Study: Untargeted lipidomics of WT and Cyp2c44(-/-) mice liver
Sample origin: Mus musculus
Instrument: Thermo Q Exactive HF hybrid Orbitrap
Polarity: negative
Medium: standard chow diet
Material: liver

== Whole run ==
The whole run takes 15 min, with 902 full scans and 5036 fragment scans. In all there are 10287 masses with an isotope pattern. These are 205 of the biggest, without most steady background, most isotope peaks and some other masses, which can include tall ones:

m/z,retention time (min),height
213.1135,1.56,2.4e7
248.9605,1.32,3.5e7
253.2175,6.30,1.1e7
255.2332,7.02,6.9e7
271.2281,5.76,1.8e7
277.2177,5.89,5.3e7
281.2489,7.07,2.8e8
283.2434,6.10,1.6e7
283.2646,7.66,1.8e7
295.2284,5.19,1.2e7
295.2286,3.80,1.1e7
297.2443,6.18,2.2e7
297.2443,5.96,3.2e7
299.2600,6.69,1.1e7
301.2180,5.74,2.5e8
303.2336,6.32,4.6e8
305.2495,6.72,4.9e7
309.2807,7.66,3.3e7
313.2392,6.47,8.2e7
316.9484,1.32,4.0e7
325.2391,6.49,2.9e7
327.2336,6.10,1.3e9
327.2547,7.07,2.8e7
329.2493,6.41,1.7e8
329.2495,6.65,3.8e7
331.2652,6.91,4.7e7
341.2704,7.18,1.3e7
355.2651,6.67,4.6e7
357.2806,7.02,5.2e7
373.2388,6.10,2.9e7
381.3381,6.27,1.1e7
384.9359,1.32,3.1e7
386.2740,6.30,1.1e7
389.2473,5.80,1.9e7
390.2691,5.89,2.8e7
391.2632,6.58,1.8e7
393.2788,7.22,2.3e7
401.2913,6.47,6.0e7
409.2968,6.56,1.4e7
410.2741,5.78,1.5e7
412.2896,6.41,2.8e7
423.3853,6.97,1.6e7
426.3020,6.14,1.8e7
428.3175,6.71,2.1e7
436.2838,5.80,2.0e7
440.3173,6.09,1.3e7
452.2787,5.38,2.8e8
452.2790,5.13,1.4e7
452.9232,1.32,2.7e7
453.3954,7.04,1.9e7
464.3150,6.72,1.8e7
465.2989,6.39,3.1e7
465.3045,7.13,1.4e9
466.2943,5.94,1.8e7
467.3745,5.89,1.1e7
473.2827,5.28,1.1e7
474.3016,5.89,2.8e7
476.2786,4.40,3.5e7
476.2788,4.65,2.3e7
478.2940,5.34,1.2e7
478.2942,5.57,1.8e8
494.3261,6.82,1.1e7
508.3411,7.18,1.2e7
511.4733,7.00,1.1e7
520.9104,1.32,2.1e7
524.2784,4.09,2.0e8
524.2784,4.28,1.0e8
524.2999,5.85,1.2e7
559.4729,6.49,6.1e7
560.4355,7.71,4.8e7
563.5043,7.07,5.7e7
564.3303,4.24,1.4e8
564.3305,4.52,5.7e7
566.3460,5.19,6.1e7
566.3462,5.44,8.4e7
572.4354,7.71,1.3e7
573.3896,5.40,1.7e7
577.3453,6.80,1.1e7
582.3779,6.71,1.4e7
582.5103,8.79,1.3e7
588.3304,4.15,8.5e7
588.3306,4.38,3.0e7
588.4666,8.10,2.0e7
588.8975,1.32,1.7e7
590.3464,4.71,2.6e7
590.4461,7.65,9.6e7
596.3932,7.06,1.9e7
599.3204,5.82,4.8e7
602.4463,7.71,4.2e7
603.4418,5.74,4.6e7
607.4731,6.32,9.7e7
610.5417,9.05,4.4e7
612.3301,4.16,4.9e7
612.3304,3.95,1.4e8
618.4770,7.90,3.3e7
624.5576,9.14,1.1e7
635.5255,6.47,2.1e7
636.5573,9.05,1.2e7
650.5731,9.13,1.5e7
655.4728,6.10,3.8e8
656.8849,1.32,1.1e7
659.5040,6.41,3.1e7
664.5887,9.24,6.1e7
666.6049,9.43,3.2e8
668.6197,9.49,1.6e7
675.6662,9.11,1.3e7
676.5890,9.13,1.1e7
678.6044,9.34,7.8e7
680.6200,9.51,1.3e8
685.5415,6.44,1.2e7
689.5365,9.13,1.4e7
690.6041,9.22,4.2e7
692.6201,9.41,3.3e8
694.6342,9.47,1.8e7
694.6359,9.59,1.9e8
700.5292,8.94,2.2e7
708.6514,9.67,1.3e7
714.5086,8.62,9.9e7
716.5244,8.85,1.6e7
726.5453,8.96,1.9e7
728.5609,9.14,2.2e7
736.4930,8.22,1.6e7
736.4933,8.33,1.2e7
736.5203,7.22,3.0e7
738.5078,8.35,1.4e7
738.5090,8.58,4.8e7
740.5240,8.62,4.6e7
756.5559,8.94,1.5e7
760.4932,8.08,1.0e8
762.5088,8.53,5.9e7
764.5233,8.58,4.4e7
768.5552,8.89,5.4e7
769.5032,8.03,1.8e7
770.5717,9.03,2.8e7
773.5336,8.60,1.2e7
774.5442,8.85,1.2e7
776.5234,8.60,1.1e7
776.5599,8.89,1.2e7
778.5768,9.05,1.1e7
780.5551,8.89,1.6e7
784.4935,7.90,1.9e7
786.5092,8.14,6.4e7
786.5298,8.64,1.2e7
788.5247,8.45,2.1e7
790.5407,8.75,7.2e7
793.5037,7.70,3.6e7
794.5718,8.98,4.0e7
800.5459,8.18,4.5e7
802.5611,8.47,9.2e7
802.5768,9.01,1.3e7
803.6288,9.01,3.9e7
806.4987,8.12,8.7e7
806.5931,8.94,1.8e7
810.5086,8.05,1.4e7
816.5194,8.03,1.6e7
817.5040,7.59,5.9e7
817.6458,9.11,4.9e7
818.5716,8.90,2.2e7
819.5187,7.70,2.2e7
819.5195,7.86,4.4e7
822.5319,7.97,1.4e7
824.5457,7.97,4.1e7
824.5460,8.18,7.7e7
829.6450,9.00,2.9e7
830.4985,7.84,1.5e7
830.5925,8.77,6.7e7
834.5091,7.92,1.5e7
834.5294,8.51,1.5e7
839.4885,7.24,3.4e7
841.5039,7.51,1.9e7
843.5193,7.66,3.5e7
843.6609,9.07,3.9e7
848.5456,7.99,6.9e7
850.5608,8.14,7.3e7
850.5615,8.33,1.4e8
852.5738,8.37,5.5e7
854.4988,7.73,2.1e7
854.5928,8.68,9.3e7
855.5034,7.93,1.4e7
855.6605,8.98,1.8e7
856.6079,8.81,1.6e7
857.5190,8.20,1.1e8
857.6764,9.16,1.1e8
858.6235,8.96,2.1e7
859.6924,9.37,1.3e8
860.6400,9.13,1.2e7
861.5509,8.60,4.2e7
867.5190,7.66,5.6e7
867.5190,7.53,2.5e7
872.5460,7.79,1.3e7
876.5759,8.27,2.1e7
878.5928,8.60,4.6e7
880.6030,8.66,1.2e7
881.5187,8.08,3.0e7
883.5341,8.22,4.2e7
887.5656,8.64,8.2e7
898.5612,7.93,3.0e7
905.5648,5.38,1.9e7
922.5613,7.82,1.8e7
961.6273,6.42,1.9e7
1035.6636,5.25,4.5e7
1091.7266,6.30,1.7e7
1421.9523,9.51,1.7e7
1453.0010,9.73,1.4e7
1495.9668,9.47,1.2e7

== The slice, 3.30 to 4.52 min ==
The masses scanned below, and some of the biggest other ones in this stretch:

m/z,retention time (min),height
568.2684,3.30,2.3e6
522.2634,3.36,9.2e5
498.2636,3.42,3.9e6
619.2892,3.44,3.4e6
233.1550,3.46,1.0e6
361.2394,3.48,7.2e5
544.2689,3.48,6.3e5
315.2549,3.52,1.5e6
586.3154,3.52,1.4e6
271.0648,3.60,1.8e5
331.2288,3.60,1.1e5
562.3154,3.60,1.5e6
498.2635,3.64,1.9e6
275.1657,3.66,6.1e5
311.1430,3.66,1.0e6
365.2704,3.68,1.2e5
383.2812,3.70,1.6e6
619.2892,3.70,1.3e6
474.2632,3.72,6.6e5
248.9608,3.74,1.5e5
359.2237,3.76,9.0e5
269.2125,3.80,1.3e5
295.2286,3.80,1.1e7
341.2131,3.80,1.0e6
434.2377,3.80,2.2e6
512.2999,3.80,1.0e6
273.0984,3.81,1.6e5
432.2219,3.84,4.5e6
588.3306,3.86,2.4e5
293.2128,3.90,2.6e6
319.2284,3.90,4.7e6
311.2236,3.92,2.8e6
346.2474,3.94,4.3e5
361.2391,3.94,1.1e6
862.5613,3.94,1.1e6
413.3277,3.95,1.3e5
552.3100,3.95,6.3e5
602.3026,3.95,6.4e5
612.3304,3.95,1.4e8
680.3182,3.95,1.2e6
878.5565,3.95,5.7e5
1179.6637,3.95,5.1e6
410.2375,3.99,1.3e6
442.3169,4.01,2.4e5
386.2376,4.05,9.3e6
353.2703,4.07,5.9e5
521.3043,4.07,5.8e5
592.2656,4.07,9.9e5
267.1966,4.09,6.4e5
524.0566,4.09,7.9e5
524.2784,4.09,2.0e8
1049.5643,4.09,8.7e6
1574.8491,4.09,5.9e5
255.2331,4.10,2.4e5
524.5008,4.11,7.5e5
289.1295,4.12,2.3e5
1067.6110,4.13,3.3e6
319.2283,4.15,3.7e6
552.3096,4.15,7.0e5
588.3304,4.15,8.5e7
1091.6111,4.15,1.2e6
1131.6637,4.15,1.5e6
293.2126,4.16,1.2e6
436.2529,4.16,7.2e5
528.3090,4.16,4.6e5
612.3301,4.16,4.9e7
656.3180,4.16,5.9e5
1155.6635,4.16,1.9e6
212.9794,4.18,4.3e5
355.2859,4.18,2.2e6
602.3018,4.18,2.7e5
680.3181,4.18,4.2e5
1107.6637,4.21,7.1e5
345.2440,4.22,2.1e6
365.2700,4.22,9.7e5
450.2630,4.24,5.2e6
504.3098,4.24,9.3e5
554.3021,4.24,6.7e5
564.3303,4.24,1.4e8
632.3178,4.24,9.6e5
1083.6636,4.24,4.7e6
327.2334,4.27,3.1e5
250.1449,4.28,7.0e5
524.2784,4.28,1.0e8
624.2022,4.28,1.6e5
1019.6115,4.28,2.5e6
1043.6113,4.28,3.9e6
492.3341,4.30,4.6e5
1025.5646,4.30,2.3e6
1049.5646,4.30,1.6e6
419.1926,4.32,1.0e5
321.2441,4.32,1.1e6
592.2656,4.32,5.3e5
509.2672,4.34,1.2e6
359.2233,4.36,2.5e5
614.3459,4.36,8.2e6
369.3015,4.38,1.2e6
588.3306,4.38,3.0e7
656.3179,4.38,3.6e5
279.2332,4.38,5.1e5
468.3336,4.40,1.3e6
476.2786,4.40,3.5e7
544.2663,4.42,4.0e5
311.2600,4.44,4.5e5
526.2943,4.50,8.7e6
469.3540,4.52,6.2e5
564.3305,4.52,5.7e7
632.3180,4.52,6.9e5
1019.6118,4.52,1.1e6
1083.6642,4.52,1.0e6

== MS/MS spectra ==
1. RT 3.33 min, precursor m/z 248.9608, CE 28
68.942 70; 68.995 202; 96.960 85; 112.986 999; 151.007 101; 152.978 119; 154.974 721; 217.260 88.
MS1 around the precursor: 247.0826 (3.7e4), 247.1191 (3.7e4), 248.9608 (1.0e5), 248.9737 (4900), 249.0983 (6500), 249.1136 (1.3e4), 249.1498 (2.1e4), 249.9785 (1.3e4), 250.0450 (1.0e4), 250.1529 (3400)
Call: Reads as inorganic or metal-containing ion.

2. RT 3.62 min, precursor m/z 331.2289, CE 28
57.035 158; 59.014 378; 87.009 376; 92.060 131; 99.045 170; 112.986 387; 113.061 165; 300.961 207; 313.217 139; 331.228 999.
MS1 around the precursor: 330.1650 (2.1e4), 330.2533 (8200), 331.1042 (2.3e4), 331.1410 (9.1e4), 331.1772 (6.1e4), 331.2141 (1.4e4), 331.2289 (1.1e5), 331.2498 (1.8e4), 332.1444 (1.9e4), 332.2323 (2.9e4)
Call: The ion is C21H31O3-. A better scan would help confirm this. The spectrum may be mixed.
Assigned peaks:
  331.228: C21H31O3- (precursor)
  313.217: C21H29O2- (loss of H2O)
  113.061: C6H9O2-
  99.045: C5H7O2-
  87.009: C3H3O3-
  59.014: C2H3O2-
  57.035: C3H5O-
Chance of each structure for C21H32O3 [M-H]-:
  oxymetholone, CC12CC(=CO)C(=O)CC1CCC1C2CCC2(C)C1CCC2(C)O: 35%
  something else: 65%

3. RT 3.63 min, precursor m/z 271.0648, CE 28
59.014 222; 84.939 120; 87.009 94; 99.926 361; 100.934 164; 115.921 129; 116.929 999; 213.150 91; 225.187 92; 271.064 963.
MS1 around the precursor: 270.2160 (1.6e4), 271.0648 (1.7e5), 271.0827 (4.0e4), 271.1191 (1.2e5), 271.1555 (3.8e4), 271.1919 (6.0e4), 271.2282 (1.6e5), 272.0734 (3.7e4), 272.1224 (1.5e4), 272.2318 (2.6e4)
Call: Reads as inorganic or metal-containing ion. The spectrum may be mixed.

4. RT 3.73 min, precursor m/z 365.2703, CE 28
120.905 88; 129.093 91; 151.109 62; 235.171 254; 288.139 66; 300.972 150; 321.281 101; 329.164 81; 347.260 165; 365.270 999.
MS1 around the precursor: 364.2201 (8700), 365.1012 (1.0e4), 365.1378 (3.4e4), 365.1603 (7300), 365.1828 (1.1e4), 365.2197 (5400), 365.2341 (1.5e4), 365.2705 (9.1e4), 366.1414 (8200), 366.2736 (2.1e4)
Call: Likely the lipid FA 22:3;O2 (C22H38O4, [M-H]-). A better scan would help confirm this.
Assigned peaks:
  365.270: C22H37O4- (precursor)
  347.260: C22H35O3- (loss of H2O)
  321.281: C21H37O2- (loss of CO2)
  235.171: C15H23O2-
  129.093: C7H13O2-

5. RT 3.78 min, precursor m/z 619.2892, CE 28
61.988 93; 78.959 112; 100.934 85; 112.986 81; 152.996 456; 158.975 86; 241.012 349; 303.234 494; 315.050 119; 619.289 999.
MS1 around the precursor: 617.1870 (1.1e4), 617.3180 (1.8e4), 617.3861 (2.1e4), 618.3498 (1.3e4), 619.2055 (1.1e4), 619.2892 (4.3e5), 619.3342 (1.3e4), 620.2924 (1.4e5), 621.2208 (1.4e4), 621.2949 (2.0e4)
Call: Level 3: LPI 20:4 | C29H49O12P | [M-H]-.
Assigned peaks:
  619.289: C29H48O12P- (precursor)
  303.234: C20H31O2-
  241.012: C6H10O8P-
  152.996: C3H6O5P-
  78.959: O3P-

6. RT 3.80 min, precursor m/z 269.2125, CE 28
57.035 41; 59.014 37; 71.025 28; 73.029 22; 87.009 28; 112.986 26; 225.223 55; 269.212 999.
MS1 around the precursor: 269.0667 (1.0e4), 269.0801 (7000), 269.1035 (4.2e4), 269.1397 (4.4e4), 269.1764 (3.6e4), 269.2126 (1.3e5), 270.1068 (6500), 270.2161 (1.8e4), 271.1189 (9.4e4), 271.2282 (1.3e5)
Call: The ion is C16H29O3-.
Assigned peaks:
  269.212: C16H29O3- (precursor)
  225.223: C15H29O- (loss of CO2)
  87.009: C3H3O3-
  59.014: C2H3O2-
  57.035: C3H5O-

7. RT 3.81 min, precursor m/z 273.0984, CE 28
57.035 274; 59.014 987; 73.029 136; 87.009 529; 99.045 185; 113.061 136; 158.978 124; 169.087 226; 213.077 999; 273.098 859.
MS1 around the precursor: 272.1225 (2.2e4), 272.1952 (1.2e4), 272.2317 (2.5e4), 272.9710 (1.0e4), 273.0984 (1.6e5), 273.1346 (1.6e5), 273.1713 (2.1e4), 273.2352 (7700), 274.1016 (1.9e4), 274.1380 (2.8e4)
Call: The ion is C12H17O7-.
Assigned peaks:
  273.098: C12H17O7- (precursor)
  213.077: C10H13O5- (loss of C2H4O2)
  169.087: C9H13O3-
  113.061: C6H9O2-
  99.045: C5H7O2-
  87.009: C3H3O3-
  73.029: C3H5O2-
  59.014: C2H3O2-
  57.035: C3H5O-

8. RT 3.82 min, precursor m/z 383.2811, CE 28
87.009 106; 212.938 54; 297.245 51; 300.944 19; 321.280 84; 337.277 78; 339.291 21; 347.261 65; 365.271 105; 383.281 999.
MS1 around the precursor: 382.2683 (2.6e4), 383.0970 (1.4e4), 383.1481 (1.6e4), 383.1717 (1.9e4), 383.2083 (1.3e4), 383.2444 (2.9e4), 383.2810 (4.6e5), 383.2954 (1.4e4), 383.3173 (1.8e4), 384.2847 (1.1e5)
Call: The ion is C22H39O5-.
Assigned peaks:
  383.281: C22H39O5- (precursor)
  365.271: C22H37O4- (loss of H2O)
  347.261: C22H35O3- (loss of 2 H2O)
  339.291: C21H39O3- (loss of CO2)
  337.277: C21H37O3- (loss of CH2O2)
  321.280: C21H37O2- (loss of CH2O3)
  297.245: C18H33O3- (loss of C4H6O2)
  87.009: C3H3O3-

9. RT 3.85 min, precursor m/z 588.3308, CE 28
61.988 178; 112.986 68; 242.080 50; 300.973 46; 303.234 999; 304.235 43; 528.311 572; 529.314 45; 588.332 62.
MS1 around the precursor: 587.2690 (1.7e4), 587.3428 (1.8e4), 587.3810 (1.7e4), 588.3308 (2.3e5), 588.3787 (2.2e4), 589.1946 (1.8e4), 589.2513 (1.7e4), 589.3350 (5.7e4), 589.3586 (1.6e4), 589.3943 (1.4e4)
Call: Level 3: LPC 20:4 | C28H50NO7P | [M+HCOO]-.
Assigned peaks:
  588.332: C29H51NO9P- (precursor)
  528.311: C27H47NO7P- (loss of C2H4O2)
  303.234: C20H31O2-
  242.080: C7H17NO6P-

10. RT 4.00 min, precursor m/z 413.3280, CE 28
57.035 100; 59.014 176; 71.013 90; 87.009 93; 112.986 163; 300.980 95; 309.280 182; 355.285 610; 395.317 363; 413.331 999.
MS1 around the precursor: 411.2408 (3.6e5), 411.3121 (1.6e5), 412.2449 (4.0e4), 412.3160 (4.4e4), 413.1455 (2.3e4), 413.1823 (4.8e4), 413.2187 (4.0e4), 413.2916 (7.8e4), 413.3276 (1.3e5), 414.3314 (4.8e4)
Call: Precursor loses H2O to 395.317. Tentative formulas, best first: C24H45O5-, score 0.93. If C24H45O5-: assigned ions: 395.317 C24H43O4-, 355.285 C21H39O4-, 309.280 C20H37O2-, 87.009 C3H3O3-, 71.013 C3H3O2-, 59.014 C2H3O2-, 57.035 C3H5O-. The spectrum may be mixed.

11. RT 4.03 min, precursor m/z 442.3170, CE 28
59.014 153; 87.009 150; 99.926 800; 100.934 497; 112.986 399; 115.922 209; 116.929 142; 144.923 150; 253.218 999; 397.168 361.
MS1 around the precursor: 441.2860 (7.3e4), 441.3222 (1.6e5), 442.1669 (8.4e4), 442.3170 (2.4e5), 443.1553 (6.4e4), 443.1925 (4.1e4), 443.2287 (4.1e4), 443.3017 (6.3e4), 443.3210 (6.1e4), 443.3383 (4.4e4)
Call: Fragments with one fitting formula: 87.009 C3H3O3-, 59.014 C2H3O2-.

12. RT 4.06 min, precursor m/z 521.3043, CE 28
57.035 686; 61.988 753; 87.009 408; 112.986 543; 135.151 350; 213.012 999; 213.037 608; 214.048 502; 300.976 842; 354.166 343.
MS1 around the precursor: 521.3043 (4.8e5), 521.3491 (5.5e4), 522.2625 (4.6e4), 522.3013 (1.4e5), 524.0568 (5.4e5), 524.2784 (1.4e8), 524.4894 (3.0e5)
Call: Best ion formula, uncertain: C30H46ClO5-. This ion alone may not settle the call. Much of the strong signal is not assigned to this ion.

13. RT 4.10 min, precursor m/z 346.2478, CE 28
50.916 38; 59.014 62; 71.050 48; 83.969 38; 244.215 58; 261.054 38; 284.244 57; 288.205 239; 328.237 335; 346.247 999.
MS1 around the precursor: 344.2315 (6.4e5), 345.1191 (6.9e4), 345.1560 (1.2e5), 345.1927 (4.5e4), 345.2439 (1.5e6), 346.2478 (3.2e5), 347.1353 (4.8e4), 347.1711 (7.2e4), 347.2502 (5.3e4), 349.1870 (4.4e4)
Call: Precursor loses H2O to 328.237. Fragments with one fitting formula: 59.014 C2H3O2-.

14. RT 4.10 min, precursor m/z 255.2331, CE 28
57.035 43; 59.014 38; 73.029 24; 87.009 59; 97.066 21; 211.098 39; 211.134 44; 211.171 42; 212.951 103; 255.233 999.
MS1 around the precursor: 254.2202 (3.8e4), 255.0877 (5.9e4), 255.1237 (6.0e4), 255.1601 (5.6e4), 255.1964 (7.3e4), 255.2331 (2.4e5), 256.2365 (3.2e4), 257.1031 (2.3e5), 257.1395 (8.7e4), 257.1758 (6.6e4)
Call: Best ion formula, uncertain: C16H31O2-. The spectrum may be mixed.

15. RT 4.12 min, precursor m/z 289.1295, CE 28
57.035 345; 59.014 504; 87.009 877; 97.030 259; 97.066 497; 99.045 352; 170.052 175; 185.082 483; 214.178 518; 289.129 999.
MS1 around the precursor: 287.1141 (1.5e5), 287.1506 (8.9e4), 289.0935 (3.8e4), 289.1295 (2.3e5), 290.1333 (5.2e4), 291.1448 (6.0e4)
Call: Best ion formula, uncertain: C13H21O7-.
Assigned peaks:
  289.129: C13H21O7- (precursor)
  185.082: C9H13O4-
  99.045: C5H7O2-
  97.066: C6H9O-
  97.030: C5H5O2-
  87.009: C3H3O3-
  59.014: C2H3O2-
  57.035: C3H5O-

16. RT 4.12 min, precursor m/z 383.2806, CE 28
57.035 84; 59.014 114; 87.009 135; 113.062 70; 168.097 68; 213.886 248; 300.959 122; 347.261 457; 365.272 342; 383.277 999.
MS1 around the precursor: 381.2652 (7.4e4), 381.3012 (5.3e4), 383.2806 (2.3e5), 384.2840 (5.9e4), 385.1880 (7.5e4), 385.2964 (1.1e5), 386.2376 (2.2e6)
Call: Precursor loses 2 H2O to 347.261. Fragments with one fitting formula: 87.009 C3H3O3-, 59.014 C2H3O2-, 57.035 C3H5O-.

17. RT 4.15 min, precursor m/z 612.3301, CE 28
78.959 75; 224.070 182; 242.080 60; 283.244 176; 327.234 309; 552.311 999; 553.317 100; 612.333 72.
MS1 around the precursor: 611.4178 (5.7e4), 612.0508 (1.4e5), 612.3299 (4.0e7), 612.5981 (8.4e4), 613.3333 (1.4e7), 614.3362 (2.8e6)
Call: lysophosphatidylcholine; LPC 22:6; C30H50NO7P; [M+HCOO]-. The chain is known only by its carbons and double bonds.
Assigned peaks:
  612.333: C31H51NO9P- (precursor)
  552.311: C29H47NO7P- (loss of C2H4O2)
  327.234: C22H31O2-
  283.244: C21H31-
  242.080: C7H17NO6P-
  224.070: C7H15NO5P-
  78.959: O3P-

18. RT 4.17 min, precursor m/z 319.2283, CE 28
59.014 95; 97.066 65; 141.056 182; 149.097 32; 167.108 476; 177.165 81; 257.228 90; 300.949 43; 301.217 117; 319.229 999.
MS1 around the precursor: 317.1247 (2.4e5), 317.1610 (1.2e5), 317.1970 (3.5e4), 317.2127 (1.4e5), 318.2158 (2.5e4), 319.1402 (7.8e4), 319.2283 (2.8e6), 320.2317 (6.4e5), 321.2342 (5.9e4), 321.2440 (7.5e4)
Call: Likely formula C20H32O3 ([M-H]-, ion C20H31O3-). Class: Fatty Acyls.
Assigned peaks:
  319.229: C20H31O3- (precursor)
  301.217: C20H29O2- (loss of H2O)
  257.228: C19H29- (loss of CH2O3)
  177.165: C13H21-
  167.108: C10H15O2-
  149.097: C10H13O-
  141.056: C7H9O3-
  97.066: C6H9O-
  59.014: C2H3O2-

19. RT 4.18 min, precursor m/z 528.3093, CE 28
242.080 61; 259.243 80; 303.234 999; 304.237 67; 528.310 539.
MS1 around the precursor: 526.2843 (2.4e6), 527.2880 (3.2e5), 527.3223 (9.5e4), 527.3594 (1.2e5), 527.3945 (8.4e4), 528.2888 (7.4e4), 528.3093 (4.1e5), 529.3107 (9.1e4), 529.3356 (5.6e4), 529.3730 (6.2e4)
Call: Likely formula C27H48NO7P ([M-H]-, ion C27H47NO7P-). Class: Glycerophospholipids.
Assigned peaks:
  528.310: C27H47NO7P- (precursor)
  303.234: C20H31O2-
  259.243: C19H31-
  242.080: C7H17NO6P-

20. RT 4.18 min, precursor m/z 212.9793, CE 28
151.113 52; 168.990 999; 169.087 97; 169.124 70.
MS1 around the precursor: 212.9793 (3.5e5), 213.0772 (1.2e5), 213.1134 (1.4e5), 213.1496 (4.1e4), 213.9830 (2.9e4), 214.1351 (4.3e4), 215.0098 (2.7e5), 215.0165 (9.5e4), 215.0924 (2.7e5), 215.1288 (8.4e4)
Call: Likely PFBA, O=C(O)C(F)(F)C(F)(F)C(F)(F)F or a close isomer (C4HF7O2, [M-H]-). Class: Alkyl halides.
Assigned peaks:
  168.990: C3F7- (loss of CO2)
Chance of each structure for C4HF7O2 [M-H]-:
  PFBA, O=C(O)C(F)(F)C(F)(F)C(F)(F)F: 49%
  something else: 51%

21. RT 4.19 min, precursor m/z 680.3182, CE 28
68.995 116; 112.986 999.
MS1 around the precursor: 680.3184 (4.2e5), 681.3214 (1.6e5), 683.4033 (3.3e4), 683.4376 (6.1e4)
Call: Comes out with scan 17, and the two masses fit one molecule, C30H50NO7P, as [M+HCOO]- there and [M+HCOO+HCOONa]- here. The ion is then C32H52NNaO11P-.
Assigned peaks:
  112.986: C2H2NaO4-
  68.995: CH2NaO2-

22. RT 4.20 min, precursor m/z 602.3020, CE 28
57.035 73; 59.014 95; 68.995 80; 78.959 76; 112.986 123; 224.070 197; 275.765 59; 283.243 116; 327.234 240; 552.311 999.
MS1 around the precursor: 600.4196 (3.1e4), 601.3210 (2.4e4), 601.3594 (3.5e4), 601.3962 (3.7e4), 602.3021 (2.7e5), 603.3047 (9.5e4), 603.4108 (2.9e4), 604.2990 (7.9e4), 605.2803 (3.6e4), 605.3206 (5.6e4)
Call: Appears at about the same time as scan 17, and together they fit one molecule, C30H50NO7P, as [M+HCOO]- there and [M+Cl]- here. That would make the ion C30H50ClNO7P-.

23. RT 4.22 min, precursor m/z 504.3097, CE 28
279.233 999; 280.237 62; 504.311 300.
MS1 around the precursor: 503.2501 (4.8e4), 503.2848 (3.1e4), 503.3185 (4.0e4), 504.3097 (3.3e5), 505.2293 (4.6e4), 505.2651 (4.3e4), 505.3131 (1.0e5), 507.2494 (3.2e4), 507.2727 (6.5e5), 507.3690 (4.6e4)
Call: Likely formula C25H48NO7P ([M-H]-, ion C25H47NO7P-). Class: Glycerophospholipids.
Assigned peaks:
  504.311: C25H47NO7P- (precursor)
  279.233: C18H31O2-
Chance of each structure for C25H48NO7P [M-H]-:
  CCCCCC=CCC=CCCCCCCCC(=O)OCC(O)COP(=O)(O)OCCN(C)C (in silico): 13%
  CCCCCC=CCC=CCCCCCCCC(=O)OC(CO)COP(=O)(O)OCCN(C)C: 13%
  something else: 74%

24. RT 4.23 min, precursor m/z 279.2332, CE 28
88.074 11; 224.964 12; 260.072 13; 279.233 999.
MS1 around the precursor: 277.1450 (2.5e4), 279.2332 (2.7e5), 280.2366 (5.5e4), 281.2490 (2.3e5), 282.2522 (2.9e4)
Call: Best ion formula, uncertain: C18H31O2-. May be an in-source fragment.

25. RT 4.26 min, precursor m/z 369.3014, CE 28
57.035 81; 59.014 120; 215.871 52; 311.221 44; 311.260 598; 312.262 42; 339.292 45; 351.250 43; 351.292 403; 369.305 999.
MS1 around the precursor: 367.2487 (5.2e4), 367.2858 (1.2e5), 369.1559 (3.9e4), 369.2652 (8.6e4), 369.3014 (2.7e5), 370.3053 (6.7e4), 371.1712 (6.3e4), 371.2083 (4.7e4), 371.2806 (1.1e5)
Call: Tentative formulas, best first: C22H41O4-, score 0.94. Top candidate: [M-H]- of C22H42O4. If C22H41O4-: peaks explained: 351.292 C22H39O3-, 339.292 C21H39O3-, 311.260 C19H35O3-, 59.014 C2H3O2-, 57.035 C3H5O-.

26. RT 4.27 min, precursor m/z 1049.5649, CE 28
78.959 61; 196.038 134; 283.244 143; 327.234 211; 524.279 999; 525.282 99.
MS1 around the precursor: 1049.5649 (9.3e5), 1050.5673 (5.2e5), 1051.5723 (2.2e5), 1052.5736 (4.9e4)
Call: Best ion formula, uncertain: C54H87N2O14P2-. Much of the strong signal is not assigned to this ion.

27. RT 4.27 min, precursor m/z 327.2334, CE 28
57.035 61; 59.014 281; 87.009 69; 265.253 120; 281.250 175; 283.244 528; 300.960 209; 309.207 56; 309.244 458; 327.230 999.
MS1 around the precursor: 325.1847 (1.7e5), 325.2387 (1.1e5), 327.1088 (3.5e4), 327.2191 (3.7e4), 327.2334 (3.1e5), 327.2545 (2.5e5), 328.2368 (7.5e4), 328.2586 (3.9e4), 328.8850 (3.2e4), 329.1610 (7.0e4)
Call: Precursor loses CO2 to 283.244. Fragments with one fitting formula: 87.009 C3H3O3-, 59.014 C2H3O2-, 57.035 C3H5O-. The spectrum may be mixed.

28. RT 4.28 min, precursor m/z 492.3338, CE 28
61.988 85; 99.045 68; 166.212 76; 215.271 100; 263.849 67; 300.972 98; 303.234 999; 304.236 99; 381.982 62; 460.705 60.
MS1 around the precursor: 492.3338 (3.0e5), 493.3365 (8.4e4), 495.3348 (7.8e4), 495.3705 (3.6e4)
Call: The ion is C28H46NO6-.
Assigned peaks:
  303.234: C20H31O2-
  99.045: C5H7O2-

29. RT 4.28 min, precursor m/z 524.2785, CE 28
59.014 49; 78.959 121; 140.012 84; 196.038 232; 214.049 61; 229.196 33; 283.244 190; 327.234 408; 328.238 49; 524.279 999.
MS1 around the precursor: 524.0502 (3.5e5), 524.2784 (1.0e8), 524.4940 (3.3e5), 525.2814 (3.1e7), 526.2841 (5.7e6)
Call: LPE 22:6, C27H44NO7P, [M-H]-; lysophosphatidylethanolamine by its class-specific fragments.
Assigned peaks:
  524.279: C27H43NO7P- (precursor)
  327.234: C22H31O2-
  283.244: C21H31-
  229.196: C17H25-
  214.049: C5H13NO6P-
  196.038: C5H11NO5P-
  140.012: C2H7NO4P-
  78.959: O3P-
  59.014: C2H3O2-

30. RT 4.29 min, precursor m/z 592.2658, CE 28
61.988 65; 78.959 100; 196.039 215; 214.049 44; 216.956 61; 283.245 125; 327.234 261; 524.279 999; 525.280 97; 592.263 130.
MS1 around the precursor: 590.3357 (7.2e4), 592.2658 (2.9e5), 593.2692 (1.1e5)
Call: Best ion formula, uncertain: C28H44NNaO9P-. This ion alone may not settle the call.
Assigned peaks:
  592.263: C28H44NNaO9P- (precursor)
  327.234: C22H31O2-
  283.245: C21H31-
  78.959: O3P-

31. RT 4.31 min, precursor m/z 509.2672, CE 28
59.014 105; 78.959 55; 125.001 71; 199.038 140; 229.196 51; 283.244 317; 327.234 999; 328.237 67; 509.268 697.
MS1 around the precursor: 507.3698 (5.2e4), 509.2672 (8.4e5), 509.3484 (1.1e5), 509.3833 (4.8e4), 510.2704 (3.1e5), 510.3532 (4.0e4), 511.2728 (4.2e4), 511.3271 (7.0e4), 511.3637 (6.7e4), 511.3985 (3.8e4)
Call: Ion C27H42O7P-; neutral C27H43O7P, RDBE 7; structure open.
Assigned peaks:
  509.268: C27H42O7P- (precursor)
  327.234: C22H31O2-
  283.244: C21H31-
  229.196: C17H25-
  199.038: C5H12O6P-
  125.001: C2H6O4P-
  78.959: O3P-
  59.014: C2H3O2-

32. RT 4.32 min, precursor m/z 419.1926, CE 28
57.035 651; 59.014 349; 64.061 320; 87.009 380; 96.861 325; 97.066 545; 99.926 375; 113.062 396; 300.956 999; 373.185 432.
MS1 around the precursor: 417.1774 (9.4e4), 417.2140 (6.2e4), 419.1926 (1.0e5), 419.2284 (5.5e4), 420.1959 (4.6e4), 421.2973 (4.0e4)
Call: Best ion formula, uncertain: C19H31O10-.

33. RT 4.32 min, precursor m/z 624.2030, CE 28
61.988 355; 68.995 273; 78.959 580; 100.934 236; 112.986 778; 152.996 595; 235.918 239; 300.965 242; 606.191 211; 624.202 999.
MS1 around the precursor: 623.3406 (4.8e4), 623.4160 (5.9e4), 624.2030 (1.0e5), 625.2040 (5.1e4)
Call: Precursor loses H2O to 606.191.

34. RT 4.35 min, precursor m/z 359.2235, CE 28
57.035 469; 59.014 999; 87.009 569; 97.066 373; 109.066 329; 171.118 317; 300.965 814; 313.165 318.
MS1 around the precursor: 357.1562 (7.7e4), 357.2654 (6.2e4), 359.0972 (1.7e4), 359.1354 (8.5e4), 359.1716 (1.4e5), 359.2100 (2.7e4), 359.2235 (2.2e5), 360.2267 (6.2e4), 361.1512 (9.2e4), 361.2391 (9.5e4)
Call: Best ion formula, uncertain: C22H31O4-. The spectrum may be mixed.
Assigned peaks:
  171.118: C13H15-
  109.066: C7H9O-
  97.066: C6H9O-
  87.009: C3H3O3-
  59.014: C2H3O2-
  57.035: C3H5O-
Chance of each structure for C21H30O2 [M+HCOO]-:
  Methyl dehydroabietate, COC(=O)C1(C)CCCC2(C)c3ccc(C(C)C)cc3CCC12: 39%
  something else: 61%

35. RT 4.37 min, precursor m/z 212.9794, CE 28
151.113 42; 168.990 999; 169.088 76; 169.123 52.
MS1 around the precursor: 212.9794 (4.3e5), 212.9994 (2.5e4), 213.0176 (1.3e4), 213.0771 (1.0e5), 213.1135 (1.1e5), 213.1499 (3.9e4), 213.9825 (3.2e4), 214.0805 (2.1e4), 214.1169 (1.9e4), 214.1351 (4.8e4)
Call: Likely PFBA, O=C(O)C(F)(F)C(F)(F)C(F)(F)F or a close isomer (C4HF7O2, [M-H]-). Class: Alkyl halides.
Assigned peaks:
  168.990: C3F7- (loss of CO2)
Chance of each structure for C4HF7O2 [M-H]-:
  PFBA, O=C(O)C(F)(F)C(F)(F)C(F)(F)F: 49%
  something else: 51%

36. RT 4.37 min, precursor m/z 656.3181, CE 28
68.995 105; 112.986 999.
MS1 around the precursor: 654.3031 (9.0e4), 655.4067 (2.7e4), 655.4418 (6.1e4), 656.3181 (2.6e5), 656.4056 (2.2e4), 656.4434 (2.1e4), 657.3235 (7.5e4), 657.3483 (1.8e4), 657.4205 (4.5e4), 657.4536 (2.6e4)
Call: Best ion formula, uncertain: C30H52NNaO11P-. This ion alone may not settle the call.
Assigned peaks:
  112.986: C2H2NaO4-

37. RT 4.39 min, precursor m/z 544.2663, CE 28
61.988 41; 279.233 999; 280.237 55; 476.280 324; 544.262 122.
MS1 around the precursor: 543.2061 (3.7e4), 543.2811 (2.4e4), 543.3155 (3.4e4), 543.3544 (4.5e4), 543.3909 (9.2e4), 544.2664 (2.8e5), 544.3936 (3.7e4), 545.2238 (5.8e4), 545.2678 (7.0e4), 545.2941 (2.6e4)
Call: Likely the lipid LPE 18:2 (C23H44NO7P, [M-H+HCOONa]-). This ion alone may not settle the call.
Assigned peaks:
  544.262: C24H44NNaO9P- (precursor)
  476.280: C23H43NO7P- (loss of CHNaO2)
  279.233: C18H31O2-

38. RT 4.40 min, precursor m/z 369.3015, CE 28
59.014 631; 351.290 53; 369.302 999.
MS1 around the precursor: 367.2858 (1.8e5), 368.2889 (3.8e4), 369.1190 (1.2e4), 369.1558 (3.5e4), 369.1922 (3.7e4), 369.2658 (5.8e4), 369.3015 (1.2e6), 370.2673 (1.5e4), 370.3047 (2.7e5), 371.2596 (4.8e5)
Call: Likely formula C22H42O4 ([M-H]-, ion C22H41O4-).
Assigned peaks:
  369.302: C22H41O4- (precursor)
  351.290: C22H39O3- (loss of H2O)
  59.014: C2H3O2-
Chance of each structure for C22H42O4 [M-H]-:
  CCCCC(C)(C)C(O)CCC1CCCC1CCCCC(O)CC(=O)O: 10%
  2-(3,5-dimethyl-5-pentadecyldioxolan-3-yl)acetic acid, CCCCCCCCCCCCCCCC1(C)CC(C)(CC(=O)O)OO1: 4%
  something else: 86%

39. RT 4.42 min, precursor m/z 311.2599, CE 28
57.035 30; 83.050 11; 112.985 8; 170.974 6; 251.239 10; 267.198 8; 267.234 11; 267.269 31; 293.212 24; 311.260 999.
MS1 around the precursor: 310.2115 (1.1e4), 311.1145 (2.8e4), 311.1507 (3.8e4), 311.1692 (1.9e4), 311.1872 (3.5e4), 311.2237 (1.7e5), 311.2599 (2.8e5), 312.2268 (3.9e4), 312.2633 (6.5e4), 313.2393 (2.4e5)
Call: The ion is C19H35O3-.
Assigned peaks:
  311.260: C19H35O3- (precursor)
  267.269: C18H35O- (loss of CO2)
  267.234: C17H31O2- (loss of C2H4O)
  267.198: C16H27O3- (loss of C3H8)
  251.239: C17H31O- (loss of C2H4O2)
  83.050: C5H7O-
  57.035: C3H5O-

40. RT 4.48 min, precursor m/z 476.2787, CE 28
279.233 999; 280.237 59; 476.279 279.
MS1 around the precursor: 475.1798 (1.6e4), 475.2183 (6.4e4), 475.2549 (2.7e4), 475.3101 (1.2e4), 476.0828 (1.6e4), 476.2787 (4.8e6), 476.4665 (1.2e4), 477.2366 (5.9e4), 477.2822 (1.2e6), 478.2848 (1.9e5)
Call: Appears at about the same time as scan 37, and the two masses fit one molecule, C23H44NO7P, as [M-H+HCOONa]- there and [M-H]- here. Level 3: LPE 18:2 | C23H44NO7P | [M-H]-.
Assigned peaks:
  476.279: C23H43NO7P- (precursor)
  279.233: C18H31O2-

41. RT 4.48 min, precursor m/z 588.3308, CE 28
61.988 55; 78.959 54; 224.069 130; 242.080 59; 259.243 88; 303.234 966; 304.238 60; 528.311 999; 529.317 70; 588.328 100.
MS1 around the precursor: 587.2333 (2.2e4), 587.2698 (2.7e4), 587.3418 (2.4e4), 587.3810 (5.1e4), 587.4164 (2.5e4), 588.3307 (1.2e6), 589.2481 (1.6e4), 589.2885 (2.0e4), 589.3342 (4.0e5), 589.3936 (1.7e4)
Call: Fragments are those of a lysophosphatidylcholine. Mass fits LPC 20:4, C28H50NO7P, as [M+HCOO]-.
Assigned peaks:
  588.328: C29H51NO9P- (precursor)
  528.311: C27H47NO7P- (loss of C2H4O2)
  303.234: C20H31O2-
  259.243: C19H31-
  242.080: C7H17NO6P-
  224.069: C7H15NO5P-
  78.959: O3P-

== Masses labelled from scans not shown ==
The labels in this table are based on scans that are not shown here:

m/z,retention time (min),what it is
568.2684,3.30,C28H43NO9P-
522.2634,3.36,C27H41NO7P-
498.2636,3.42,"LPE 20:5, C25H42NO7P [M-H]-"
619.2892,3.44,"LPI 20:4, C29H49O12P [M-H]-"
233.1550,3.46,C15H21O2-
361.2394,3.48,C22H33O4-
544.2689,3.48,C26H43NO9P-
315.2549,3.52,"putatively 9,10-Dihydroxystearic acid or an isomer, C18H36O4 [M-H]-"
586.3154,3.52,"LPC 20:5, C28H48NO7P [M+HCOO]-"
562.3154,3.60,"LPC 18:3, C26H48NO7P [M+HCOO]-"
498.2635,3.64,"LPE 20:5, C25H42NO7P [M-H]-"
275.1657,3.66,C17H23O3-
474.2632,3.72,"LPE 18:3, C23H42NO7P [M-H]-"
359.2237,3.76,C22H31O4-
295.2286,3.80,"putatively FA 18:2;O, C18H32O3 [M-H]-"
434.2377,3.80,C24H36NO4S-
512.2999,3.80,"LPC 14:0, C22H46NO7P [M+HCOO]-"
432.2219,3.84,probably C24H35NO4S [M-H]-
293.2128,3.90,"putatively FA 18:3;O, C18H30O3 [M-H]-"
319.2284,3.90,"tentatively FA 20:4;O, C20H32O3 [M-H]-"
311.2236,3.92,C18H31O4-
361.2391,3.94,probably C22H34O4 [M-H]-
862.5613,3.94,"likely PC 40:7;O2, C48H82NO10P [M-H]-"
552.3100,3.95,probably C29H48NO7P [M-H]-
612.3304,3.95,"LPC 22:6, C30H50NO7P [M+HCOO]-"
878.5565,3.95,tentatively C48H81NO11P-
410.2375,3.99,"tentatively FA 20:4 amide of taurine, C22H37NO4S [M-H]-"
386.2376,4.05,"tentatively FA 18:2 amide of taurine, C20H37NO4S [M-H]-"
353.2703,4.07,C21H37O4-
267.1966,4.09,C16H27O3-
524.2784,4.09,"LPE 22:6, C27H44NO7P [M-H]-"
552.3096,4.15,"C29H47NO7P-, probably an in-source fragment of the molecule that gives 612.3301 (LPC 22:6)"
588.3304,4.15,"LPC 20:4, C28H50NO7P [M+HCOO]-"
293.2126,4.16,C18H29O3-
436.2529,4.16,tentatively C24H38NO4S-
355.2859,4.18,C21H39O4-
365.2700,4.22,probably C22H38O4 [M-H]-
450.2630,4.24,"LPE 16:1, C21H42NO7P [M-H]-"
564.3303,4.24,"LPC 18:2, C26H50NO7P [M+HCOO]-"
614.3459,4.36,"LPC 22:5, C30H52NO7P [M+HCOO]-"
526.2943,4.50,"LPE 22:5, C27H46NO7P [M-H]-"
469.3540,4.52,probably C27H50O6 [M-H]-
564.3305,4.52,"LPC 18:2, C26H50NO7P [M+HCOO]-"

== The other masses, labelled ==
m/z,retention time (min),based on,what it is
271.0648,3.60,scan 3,probably an inorganic or metal-containing ion
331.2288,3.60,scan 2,probably C21H31O3- (the spectrum may be mixed)
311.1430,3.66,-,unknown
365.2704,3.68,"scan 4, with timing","likely FA 22:3;O2, C22H38O4 [M-H]-, though it may just be an in-source fragment of the molecule that gives 383.2812 (C22H39O5-)"
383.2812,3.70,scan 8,C22H39O5-
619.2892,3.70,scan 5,"LPI 20:4, C29H49O12P [M-H]-"
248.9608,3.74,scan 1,probably an inorganic or metal-containing ion
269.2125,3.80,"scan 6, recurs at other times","C16H29O3- (perhaps background, or a peak's tail)"
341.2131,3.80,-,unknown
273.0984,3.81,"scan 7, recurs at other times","C12H17O7- (perhaps background, or a peak's tail)"
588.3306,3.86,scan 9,"LPC 20:4, C28H50NO7P [M+HCOO]-"
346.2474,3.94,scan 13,unknown
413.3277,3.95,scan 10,unknown
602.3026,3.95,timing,probably [M+Cl]- of the molecule that gives 612.3304 (LPC 22:6)
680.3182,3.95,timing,probably [M+HCOO+HCOONa]- of the molecule that gives 612.3304 (LPC 22:6)
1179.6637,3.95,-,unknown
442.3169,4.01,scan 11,unknown
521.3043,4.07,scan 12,tentatively C30H46ClO5- (the spectrum may be mixed)
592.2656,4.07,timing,probably [M-H+HCOONa]- of the molecule that gives 524.2784 (LPE 22:6)
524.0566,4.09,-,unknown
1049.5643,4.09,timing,probably [2M-H]- of the molecule that gives 524.2784 (LPE 22:6)
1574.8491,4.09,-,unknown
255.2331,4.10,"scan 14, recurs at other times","tentatively C16H31O2- (the spectrum may be mixed) (perhaps background, or a peak's tail)"
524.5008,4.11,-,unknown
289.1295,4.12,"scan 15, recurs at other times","tentatively C13H21O7- (perhaps background, or a peak's tail)"
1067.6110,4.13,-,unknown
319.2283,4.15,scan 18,probably C20H32O3 [M-H]-
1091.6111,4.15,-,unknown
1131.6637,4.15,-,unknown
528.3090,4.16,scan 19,probably C27H48NO7P [M-H]-
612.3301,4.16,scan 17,"LPC 22:6, C30H50NO7P [M+HCOO]-"
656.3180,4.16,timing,probably [M+HCOO+HCOONa]- of the molecule that gives 588.3304 (LPC 20:4)
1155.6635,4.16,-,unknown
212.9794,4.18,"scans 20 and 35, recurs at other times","likely PFBA or an isomer, C4HF7O2 [M-H]-, usually a lab contaminant (perhaps background, or a peak's tail)"
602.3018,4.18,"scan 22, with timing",probably [M+Cl]- of the molecule that gives 612.3301 (LPC 22:6)
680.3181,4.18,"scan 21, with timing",probably [M+HCOO+HCOONa]- of the molecule that gives 612.3301 (LPC 22:6)
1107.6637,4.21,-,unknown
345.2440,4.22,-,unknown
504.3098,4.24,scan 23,probably C25H48NO7P [M-H]-
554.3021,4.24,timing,probably [M+Cl]- of the molecule that gives 564.3303 (LPC 18:2)
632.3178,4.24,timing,probably [M+HCOO+HCOONa]- of the molecule that gives 564.3303 (LPC 18:2)
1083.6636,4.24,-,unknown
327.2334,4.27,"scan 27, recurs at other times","unknown (perhaps background, or a peak's tail)"
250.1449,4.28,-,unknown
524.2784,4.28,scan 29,"LPE 22:6, C27H44NO7P [M-H]-"
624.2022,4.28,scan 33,unknown
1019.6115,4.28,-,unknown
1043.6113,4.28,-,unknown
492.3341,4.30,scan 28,C28H46NO6-
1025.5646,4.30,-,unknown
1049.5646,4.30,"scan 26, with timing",probably [2M-H]- of the molecule that gives 524.2784 (LPE 22:6)
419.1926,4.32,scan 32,tentatively C19H31O10-
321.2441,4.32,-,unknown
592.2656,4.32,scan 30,tentatively C28H44NNaO9P-
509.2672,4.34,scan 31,C27H42O7P-
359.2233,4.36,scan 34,tentatively C22H31O4- (the spectrum may be mixed)
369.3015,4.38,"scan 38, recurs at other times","probably C22H42O4 [M-H]- (perhaps background, or a peak's tail)"
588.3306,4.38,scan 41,"LPC 20:4, C28H50NO7P [M+HCOO]-"
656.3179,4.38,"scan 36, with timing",probably [M+HCOO+HCOONa]- of the molecule that gives 588.3306 (LPC 20:4)
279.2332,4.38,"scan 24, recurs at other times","tentatively C18H31O2- (perhaps background, or a peak's tail)"
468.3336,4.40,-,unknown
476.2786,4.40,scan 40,"LPE 18:2, C23H44NO7P [M-H]-"
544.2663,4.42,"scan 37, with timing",probably [M-H+HCOONa]- of the molecule that gives 476.2786 (LPE 18:2)
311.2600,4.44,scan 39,C19H35O3-
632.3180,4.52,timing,probably [M+HCOO+HCOONa]- of the molecule that gives 564.3305 (LPC 18:2)
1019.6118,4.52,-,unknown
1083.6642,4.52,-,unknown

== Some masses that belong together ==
- At 3.95 min, 3 masses probably come from one molecule, LPC 22:6 (C30H50NO7P): 612.3304 [M+HCOO]-, 602.3026 [M+Cl]- and 680.3182 [M+HCOO+HCOONa]-.
- At 4.09 min, 3 masses probably come from one molecule, LPE 22:6 (C27H44NO7P): 524.2784 [M-H]-, 592.2656 [M-H+HCOONa]- and 1049.5643 [2M-H]-.
- At 4.15 min, 2 masses probably come from one molecule, LPC 20:4 (C28H50NO7P): 588.3304 [M+HCOO]- and 656.3180 [M+HCOO+HCOONa]-.
- At 4.16 min, 4 masses probably come from one molecule, LPC 22:6 (C30H50NO7P): 612.3301 [M+HCOO]-, 602.3018 [M+Cl]-, 680.3181 [M+HCOO+HCOONa]- and 552.3096 fragment.
- At 4.24 min, 3 masses probably come from one molecule, LPC 18:2 (C26H50NO7P): 564.3303 [M+HCOO]-, 554.3021 [M+Cl]- and 632.3178 [M+HCOO+HCOONa]-.
- At 4.28 min, 2 masses probably come from one molecule, LPE 22:6 (C27H44NO7P): 524.2784 [M-H]- and 1049.5646 [2M-H]-.
- At 4.38 min, 2 masses probably come from one molecule, LPC 20:4 (C28H50NO7P): 588.3306 [M+HCOO]- and 656.3179 [M+HCOO+HCOONa]-.
- At 4.40 min, 2 masses probably come from one molecule, LPE 18:2 (C23H44NO7P): 476.2786 [M-H]- and 544.2663 [M-H+HCOONa]-.
- At 4.52 min, 2 masses probably come from one molecule, LPC 18:2 (C26H50NO7P): 564.3305 [M+HCOO]- and 632.3180 [M+HCOO+HCOONa]-.